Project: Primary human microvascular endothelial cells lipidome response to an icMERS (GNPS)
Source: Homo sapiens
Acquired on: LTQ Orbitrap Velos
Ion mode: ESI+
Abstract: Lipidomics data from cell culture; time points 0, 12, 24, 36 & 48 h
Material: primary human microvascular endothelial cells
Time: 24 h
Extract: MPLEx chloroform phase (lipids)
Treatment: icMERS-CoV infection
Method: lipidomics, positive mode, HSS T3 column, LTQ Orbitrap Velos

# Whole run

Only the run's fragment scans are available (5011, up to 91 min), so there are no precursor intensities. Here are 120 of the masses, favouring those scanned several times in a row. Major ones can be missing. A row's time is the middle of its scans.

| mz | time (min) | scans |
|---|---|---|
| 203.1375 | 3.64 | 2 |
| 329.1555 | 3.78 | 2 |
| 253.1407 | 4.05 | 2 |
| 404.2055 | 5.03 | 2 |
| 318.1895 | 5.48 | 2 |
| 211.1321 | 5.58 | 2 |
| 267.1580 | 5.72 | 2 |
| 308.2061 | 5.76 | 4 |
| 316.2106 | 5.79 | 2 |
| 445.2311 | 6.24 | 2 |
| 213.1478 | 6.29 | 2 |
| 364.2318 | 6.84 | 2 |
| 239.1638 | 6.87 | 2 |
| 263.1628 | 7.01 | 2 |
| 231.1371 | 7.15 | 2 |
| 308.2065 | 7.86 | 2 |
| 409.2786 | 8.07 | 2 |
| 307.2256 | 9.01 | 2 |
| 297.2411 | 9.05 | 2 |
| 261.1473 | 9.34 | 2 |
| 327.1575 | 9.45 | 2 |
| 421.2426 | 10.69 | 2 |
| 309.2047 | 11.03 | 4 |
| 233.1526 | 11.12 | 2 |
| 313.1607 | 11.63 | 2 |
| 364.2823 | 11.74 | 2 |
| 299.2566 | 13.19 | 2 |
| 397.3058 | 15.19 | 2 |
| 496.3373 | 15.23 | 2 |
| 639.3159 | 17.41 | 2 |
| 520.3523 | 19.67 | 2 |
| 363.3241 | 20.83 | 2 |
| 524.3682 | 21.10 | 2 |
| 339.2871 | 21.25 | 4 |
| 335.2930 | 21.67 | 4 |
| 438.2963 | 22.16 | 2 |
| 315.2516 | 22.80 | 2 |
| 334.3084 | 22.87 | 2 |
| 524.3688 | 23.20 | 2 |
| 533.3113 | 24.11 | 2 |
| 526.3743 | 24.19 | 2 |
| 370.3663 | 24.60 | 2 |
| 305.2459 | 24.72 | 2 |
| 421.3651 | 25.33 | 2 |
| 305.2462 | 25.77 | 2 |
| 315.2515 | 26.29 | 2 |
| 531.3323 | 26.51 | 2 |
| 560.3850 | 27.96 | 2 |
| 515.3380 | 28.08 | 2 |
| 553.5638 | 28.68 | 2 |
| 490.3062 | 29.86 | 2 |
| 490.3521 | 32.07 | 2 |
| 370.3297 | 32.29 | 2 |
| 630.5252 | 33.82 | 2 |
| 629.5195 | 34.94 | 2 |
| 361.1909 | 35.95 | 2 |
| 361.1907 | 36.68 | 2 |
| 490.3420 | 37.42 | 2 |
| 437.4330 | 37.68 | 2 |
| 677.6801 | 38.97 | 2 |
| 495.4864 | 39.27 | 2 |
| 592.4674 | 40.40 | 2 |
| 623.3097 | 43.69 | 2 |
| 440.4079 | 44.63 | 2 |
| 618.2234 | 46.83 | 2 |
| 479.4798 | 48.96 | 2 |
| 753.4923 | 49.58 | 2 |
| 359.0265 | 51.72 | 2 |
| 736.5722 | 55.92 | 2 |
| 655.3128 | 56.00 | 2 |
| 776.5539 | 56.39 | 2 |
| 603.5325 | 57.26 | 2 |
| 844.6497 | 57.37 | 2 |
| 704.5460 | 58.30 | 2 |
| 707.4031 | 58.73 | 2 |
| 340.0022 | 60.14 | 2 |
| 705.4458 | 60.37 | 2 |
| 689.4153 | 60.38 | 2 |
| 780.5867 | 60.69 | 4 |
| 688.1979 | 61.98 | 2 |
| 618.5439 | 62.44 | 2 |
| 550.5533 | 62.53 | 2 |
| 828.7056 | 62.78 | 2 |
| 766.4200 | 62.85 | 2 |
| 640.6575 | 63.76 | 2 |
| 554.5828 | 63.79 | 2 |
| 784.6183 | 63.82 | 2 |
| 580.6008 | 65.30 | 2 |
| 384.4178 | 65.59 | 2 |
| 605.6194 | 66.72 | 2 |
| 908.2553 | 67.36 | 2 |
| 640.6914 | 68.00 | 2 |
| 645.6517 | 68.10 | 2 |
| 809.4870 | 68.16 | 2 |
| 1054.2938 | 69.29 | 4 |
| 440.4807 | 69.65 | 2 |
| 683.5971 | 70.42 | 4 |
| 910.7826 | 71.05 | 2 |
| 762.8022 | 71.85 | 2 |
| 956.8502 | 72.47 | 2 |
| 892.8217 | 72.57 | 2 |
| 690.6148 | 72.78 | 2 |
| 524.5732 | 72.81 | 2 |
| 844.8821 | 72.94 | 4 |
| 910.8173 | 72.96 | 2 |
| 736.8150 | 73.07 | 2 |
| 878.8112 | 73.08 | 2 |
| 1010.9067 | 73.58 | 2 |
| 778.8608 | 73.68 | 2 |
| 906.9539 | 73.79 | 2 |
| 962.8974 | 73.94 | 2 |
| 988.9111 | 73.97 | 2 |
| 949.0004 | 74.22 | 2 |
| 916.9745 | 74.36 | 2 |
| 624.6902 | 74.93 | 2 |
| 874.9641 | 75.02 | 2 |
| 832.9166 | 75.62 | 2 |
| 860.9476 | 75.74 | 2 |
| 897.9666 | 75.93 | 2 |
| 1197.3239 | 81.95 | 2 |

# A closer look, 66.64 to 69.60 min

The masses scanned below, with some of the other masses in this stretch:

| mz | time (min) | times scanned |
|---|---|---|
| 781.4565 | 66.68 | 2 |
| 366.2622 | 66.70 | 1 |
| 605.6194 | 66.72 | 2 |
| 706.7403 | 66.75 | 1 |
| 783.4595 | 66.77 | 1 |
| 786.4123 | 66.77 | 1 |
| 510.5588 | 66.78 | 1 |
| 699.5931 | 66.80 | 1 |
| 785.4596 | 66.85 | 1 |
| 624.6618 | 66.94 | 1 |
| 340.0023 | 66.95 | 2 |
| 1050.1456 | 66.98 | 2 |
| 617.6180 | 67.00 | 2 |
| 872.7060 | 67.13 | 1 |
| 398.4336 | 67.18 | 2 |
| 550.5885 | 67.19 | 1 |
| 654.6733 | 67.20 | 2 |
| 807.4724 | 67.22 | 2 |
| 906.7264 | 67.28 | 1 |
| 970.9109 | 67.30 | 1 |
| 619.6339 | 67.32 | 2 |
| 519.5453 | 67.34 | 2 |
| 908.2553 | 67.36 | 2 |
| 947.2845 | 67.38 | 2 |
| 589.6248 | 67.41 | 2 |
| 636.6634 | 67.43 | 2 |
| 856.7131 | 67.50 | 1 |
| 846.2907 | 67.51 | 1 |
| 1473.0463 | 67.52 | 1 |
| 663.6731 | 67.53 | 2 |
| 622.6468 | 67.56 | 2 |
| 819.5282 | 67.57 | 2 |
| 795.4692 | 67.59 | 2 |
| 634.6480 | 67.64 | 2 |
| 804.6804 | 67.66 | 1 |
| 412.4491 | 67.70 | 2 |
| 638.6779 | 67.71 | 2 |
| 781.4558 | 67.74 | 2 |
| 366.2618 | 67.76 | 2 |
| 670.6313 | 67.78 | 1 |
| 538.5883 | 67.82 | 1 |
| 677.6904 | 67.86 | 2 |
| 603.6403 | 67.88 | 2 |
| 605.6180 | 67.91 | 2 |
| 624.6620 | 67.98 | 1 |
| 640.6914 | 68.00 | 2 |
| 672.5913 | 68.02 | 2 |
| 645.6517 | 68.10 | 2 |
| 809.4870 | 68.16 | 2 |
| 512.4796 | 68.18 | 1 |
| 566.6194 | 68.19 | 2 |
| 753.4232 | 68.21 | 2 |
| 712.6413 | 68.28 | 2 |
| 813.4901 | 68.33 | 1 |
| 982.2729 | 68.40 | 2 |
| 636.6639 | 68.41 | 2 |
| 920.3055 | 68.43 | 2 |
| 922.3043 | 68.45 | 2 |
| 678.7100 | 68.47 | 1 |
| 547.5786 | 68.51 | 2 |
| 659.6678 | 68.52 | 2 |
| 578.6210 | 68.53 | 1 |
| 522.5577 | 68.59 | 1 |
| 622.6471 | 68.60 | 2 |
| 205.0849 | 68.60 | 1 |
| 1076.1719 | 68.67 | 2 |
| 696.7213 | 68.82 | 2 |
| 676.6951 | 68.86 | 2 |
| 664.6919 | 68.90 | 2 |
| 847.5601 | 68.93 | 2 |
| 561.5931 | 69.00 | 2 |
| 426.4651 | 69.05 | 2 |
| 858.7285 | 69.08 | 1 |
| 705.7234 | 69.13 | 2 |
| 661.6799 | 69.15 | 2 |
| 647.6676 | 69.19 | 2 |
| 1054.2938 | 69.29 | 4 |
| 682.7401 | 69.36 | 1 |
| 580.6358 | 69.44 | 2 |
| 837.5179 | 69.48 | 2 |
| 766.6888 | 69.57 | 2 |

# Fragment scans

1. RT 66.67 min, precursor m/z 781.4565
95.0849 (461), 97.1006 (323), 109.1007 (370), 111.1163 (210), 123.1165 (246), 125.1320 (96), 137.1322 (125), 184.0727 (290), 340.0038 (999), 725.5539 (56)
Small ions: 137.1322 C10H17+, 125.1320 C9H17+, 123.1165 C9H15+, 111.1163 C8H15+, 109.1007 C8H13+, 97.1006 C7H13+, 95.0849 C7H11+.

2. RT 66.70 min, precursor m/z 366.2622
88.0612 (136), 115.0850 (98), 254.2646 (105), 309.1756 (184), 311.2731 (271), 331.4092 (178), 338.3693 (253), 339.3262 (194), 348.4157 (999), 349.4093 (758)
Tentative composition C21H36NO4+.

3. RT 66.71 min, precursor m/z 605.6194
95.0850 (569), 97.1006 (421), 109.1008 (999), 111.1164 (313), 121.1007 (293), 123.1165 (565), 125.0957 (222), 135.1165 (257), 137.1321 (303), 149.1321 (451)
Likely formula C41H80O2 ([M+H]+, ion C41H81O2+). (p = 0.76).
Assigned peaks:
m/z 149.1321 C11H17+
m/z 137.1321 C10H17+
m/z 135.1165 C10H15+
m/z 125.0957 C8H13O+
m/z 123.1165 C9H15+
m/z 121.1007 C9H13+
m/z 111.1164 C8H15+
m/z 109.1008 C8H13+
m/z 97.1006 C7H13+
m/z 95.0850 C7H11+

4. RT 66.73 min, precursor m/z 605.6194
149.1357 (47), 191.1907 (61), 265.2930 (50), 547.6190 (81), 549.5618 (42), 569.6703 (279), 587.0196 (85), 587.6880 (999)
Tentative composition C41H81O2+. A better scan would help confirm this.

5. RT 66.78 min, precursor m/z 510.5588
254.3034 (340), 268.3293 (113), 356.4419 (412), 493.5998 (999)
Ion formula C34H72NO+; adduct and structure open. A better scan would help confirm this.

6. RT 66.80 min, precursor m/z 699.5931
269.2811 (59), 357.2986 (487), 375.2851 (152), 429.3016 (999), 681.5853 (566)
Formula candidates: C42H83O5S+ 0.21.

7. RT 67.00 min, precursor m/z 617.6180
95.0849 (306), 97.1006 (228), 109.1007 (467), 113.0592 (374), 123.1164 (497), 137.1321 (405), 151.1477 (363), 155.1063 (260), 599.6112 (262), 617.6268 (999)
Formula candidates: C42H81O2+ 0.88. Under C42H81O2+: fragments: 599.6112 C42H79O+, 155.1063 C9H15O2+, 151.1477 C11H19+, 137.1321 C10H17+, 123.1164 C9H15+, 113.0592 C6H9O2+, 109.1007 C8H13+, 97.1006 C7H13+, 95.0849 C7H11+.

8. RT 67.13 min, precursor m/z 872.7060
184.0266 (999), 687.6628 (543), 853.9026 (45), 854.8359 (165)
Tentative composition C50H99NO8P+. A better scan would help confirm this.

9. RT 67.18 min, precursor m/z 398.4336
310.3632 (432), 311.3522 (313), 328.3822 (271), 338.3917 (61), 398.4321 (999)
Ion formula C26H56NO+; adduct and structure open. A better scan would help confirm this.

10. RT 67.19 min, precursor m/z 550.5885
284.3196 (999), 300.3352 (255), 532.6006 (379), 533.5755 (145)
Tentative composition C37H76NO+. A better scan would help confirm this.

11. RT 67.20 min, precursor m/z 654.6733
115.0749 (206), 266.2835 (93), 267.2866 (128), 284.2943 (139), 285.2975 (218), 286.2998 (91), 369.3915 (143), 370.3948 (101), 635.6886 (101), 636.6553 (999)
Tentative composition C42H88NO3+.

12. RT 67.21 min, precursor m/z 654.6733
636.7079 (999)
Tentative composition C42H88NO3+. A better scan would help confirm this. Much of the strong signal is not assigned to this ion.

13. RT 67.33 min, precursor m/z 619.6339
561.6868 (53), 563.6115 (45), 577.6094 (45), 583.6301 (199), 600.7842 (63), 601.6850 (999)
Likely inorganic or metal-containing ion. (p = 0.65)

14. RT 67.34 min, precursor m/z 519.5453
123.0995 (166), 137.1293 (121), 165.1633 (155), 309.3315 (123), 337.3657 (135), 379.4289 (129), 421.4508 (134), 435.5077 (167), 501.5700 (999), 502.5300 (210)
Tentative composition C36H71O+. A better scan would help confirm this. Much of the strong signal is not assigned to this ion.

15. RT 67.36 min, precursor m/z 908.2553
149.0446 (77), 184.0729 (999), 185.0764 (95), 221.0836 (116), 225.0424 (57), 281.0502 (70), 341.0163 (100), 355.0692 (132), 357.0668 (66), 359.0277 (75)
Likely siloxane background ion. (p = 0.95)

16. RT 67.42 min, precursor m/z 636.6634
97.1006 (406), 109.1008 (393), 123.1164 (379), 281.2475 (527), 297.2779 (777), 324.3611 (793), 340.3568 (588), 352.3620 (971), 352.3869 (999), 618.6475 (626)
Likely formula C42H85NO2 ([M+H]+, ion C42H86NO2+). A better scan would help confirm this. (p = 0.74).
Assigned peaks:
m/z 340.3568 C22H46NO+
m/z 324.3611 C22H46N+
m/z 297.2779 C19H37O2+
m/z 281.2475 C18H33O2+
m/z 123.1164 C9H15+
m/z 109.1008 C8H13+
m/z 97.1006 C7H13+

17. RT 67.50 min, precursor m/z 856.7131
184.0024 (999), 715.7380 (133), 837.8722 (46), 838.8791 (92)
Tentative composition C50H99NO7P+. A better scan would help confirm this.

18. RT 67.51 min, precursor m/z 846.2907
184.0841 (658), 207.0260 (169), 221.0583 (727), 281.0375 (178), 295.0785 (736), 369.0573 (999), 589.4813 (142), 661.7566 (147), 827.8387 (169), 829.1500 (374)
Likely siloxane background ion. A better scan would help confirm this. (p = 0.85)

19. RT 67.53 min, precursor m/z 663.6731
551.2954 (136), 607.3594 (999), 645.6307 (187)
Tentative composition C43H87N2O2+. Another ion of the same compound would help confirm this. Much of the strong signal is not assigned to this ion.

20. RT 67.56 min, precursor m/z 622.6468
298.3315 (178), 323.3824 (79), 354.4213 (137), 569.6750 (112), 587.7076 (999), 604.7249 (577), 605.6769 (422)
Ion formula C41H84NO2+; adduct and structure open. A better scan would help confirm this. Much of the strong signal is not assigned to this ion.

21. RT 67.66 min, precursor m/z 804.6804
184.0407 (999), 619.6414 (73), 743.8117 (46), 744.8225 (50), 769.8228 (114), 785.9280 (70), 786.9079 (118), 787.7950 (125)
Tentative composition C46H95NO7P+. A better scan would help confirm this.

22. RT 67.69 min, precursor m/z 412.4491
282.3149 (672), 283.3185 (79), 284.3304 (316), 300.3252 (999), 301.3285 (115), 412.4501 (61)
Likely formula C27H58NO ([M]+, ion C27H58NO+). (p = 0.92). Likely class: Organonitrogen compounds.
Assigned peaks:
m/z 412.4501 C27H58NO+ precursor
m/z 300.3252 C19H42NO+
m/z 284.3304 C19H42N+
m/z 282.3149 C19H40N+

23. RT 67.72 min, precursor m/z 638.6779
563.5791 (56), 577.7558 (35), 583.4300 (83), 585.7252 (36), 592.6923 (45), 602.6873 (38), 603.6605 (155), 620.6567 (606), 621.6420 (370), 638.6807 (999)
Ion formula C42H88NO2+; adduct and structure open. A better scan would help confirm this.

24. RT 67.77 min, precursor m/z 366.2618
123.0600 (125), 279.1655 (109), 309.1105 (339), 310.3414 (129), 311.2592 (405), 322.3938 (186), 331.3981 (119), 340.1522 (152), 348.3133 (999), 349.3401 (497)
Tentative composition C21H36NO4+. A better scan would help confirm this.

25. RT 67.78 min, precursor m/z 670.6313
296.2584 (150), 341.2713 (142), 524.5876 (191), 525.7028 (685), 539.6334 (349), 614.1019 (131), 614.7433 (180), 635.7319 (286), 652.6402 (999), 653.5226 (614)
Tentative composition C41H84NO5+.

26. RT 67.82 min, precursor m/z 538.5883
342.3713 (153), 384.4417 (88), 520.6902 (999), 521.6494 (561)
Likely inorganic or metal-containing ion. (p = 0.65)

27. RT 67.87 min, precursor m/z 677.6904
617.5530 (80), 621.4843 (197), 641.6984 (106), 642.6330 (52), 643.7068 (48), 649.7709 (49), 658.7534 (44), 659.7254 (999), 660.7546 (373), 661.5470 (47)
Likely inorganic or metal-containing ion. (p = 0.65)

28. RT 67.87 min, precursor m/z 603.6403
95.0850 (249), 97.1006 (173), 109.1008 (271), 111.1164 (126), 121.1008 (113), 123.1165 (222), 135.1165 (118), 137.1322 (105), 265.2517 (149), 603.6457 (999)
Formula candidates: C42H83O+ 0.86. Top candidate: [M+H]+ of C42H82O. Under C42H83O+: assigned product ions: 265.2517 C18H33O+, 137.1322 C10H17+, 135.1165 C10H15+, 123.1165 C9H15+, 121.1008 C9H13+, 111.1164 C8H15+, 109.1008 C8H13+, 97.1006 C7H13+, 95.0850 C7H11+.

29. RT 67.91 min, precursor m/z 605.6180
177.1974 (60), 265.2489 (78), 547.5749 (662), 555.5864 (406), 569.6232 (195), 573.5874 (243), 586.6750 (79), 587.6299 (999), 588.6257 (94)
Tentative composition C41H81O2+. A better scan would help confirm this.

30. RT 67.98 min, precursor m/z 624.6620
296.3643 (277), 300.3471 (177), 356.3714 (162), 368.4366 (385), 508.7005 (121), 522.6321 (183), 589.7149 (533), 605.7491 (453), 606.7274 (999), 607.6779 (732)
Likely inorganic or metal-containing ion. (p = 0.65)

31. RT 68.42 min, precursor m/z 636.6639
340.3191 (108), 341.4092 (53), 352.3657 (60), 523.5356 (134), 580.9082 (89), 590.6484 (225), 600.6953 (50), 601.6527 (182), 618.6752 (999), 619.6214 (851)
Tentative composition C42H86NO2+. A better scan would help confirm this.

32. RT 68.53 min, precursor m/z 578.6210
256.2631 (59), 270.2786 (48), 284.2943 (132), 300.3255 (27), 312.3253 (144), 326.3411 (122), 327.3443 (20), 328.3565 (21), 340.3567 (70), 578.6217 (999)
Likely formula C39H79NO ([M+H]+, ion C39H80NO+). (p = 0.90).
Assigned peaks:
m/z 578.6217 C39H80NO+ precursor
m/z 340.3567 C22H46NO+
m/z 328.3565 C21H46NO+
m/z 326.3411 C21H44NO+
m/z 312.3253 C20H42NO+
m/z 300.3255 C19H42NO+
m/z 284.2943 C18H38NO+
m/z 270.2786 C17H36NO+
m/z 256.2631 C16H34NO+
Candidates for C39H79NO [M+H]+, with the chance of each:
0.09 nonatriacontanamide, CCCCCCCCCCCCCCCCCCCCCCCCCCCCCCCCCCCCCCC(N)=O
0.06 N-octadecylhenicosanamide, CCCCCCCCCCCCCCCCCCCCC(=O)NCCCCCCCCCCCCCCCCCC
0.04 CCCCCCCCCCCCCCCCCCCCCC(=O)NCCCCCCCCCCCCCCCCC (in silico)
0.04 CCCCCCCCCCCCCCCCCCCNC(=O)CCCCCCCCCCCCCCCCCCC (in silico)
0.77 other

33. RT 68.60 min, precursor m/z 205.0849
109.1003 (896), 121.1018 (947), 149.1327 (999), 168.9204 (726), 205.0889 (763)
Tentative composition C12H13O3+.

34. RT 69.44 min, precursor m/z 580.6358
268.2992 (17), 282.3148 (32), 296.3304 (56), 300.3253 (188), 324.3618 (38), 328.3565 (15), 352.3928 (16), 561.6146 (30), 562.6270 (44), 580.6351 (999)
Likely formula C39H81NO ([M+H]+, ion C39H82NO+). (p = 0.74). Likely class: Organonitrogen compounds.
Assigned peaks:
m/z 580.6351 C39H82NO+ precursor
m/z 562.6270 C39H80N+ (loss of H2O)
m/z 352.3928 C24H50N+
m/z 328.3565 C21H46NO+
m/z 324.3618 C22H46N+
m/z 300.3253 C19H42NO+
m/z 296.3304 C20H42N+
m/z 282.3148 C19H40N+
m/z 268.2992 C18H38N+

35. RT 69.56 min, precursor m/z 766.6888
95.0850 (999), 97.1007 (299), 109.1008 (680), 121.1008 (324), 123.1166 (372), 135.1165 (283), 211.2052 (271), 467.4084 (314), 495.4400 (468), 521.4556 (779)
triacylglycerol; TG 44:1; C47H88O6; [M+NH4]+.
Assigned peaks:
m/z 521.4556 C33H61O4+
m/z 495.4400 C31H59O4+
m/z 467.4084 C29H55O4+
m/z 211.2052 C14H27O+
m/z 135.1165 C10H15+
m/z 123.1166 C9H15+
m/z 121.1008 C9H13+
m/z 109.1008 C8H13+
m/z 97.1007 C7H13+
m/z 95.0850 C7H11+

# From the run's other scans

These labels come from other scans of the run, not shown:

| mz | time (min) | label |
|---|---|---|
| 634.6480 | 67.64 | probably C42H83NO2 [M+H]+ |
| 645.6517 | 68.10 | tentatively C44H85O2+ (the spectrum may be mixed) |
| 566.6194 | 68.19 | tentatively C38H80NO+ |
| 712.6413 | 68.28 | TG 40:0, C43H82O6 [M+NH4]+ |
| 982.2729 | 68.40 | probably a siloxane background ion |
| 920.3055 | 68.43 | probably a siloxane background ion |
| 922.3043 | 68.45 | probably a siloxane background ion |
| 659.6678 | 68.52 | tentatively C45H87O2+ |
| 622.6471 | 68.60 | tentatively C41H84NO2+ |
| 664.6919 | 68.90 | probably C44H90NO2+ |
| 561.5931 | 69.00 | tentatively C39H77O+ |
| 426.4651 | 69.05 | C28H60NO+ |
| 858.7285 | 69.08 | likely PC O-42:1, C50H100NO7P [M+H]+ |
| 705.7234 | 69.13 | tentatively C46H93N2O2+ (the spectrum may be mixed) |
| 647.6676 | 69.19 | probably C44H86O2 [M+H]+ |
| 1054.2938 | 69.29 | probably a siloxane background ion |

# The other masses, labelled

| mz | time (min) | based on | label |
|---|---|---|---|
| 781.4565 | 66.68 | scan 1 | unassigned |
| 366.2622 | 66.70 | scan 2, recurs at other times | tentatively C21H36NO4+ (perhaps background, or a peak's tail) |
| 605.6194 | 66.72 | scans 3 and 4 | probably C41H80O2 [M+H]+ |
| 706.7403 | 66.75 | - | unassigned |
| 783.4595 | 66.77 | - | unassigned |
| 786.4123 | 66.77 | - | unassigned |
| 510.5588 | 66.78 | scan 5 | probably C34H72NO+ |
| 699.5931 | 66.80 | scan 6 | unassigned |
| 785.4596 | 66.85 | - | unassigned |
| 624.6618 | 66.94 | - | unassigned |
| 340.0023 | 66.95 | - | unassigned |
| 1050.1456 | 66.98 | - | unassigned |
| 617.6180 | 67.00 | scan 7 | unassigned |
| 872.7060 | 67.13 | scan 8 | tentatively C50H99NO8P+ |
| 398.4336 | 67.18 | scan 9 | probably C26H56NO+ |
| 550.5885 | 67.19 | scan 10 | tentatively C37H76NO+ |
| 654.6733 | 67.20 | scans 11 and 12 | tentatively C42H88NO3+ |
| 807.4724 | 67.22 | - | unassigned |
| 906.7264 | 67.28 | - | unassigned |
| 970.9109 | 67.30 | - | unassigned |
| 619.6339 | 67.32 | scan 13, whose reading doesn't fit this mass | unassigned |
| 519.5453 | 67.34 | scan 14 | tentatively C36H71O+ (the spectrum may be mixed) |
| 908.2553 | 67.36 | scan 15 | probably a siloxane background ion |
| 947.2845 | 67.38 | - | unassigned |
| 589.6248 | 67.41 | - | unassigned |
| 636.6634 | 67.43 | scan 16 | probably C42H85NO2 [M+H]+ |
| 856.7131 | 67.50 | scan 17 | tentatively C50H99NO7P+ |
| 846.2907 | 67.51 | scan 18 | probably a siloxane background ion |
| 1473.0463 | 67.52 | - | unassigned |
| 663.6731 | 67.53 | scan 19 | tentatively C43H87N2O2+ (the spectrum may be mixed) |
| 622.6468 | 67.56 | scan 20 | probably C41H84NO2+ (the spectrum may be mixed) |
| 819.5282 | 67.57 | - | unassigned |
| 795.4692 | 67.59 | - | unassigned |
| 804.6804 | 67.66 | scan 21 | tentatively C46H95NO7P+ |
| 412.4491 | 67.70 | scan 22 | probably C27H58NO [M]+ |
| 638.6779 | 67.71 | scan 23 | probably C42H88NO2+ |
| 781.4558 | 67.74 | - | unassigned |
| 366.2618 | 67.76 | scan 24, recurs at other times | tentatively C21H36NO4+ (perhaps background, or a peak's tail) |
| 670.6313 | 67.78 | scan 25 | tentatively C41H84NO5+ |
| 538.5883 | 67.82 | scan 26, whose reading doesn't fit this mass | unassigned |
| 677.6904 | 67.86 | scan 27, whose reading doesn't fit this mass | unassigned |
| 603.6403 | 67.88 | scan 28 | unassigned |
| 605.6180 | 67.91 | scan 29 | tentatively C41H81O2+ |
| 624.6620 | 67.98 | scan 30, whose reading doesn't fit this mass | unassigned |
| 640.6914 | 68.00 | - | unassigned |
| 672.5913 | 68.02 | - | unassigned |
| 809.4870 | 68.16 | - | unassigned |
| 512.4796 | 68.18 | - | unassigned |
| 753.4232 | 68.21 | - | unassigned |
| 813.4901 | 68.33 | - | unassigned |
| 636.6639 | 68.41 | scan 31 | tentatively C42H86NO2+ |
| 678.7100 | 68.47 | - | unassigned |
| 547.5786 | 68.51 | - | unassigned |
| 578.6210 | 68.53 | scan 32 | probably C39H79NO [M+H]+ |
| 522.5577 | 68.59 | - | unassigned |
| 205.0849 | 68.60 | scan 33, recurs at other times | tentatively C12H13O3+ (perhaps background, or a peak's tail) |
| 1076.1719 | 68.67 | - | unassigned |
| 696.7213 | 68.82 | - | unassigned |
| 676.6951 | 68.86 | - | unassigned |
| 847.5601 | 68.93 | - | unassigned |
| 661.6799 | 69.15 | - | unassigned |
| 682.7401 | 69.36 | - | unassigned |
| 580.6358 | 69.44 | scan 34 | probably C39H81NO [M+H]+ |
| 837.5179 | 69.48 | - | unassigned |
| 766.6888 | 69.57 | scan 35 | TG 44:1, C47H88O6 [M+NH4]+ |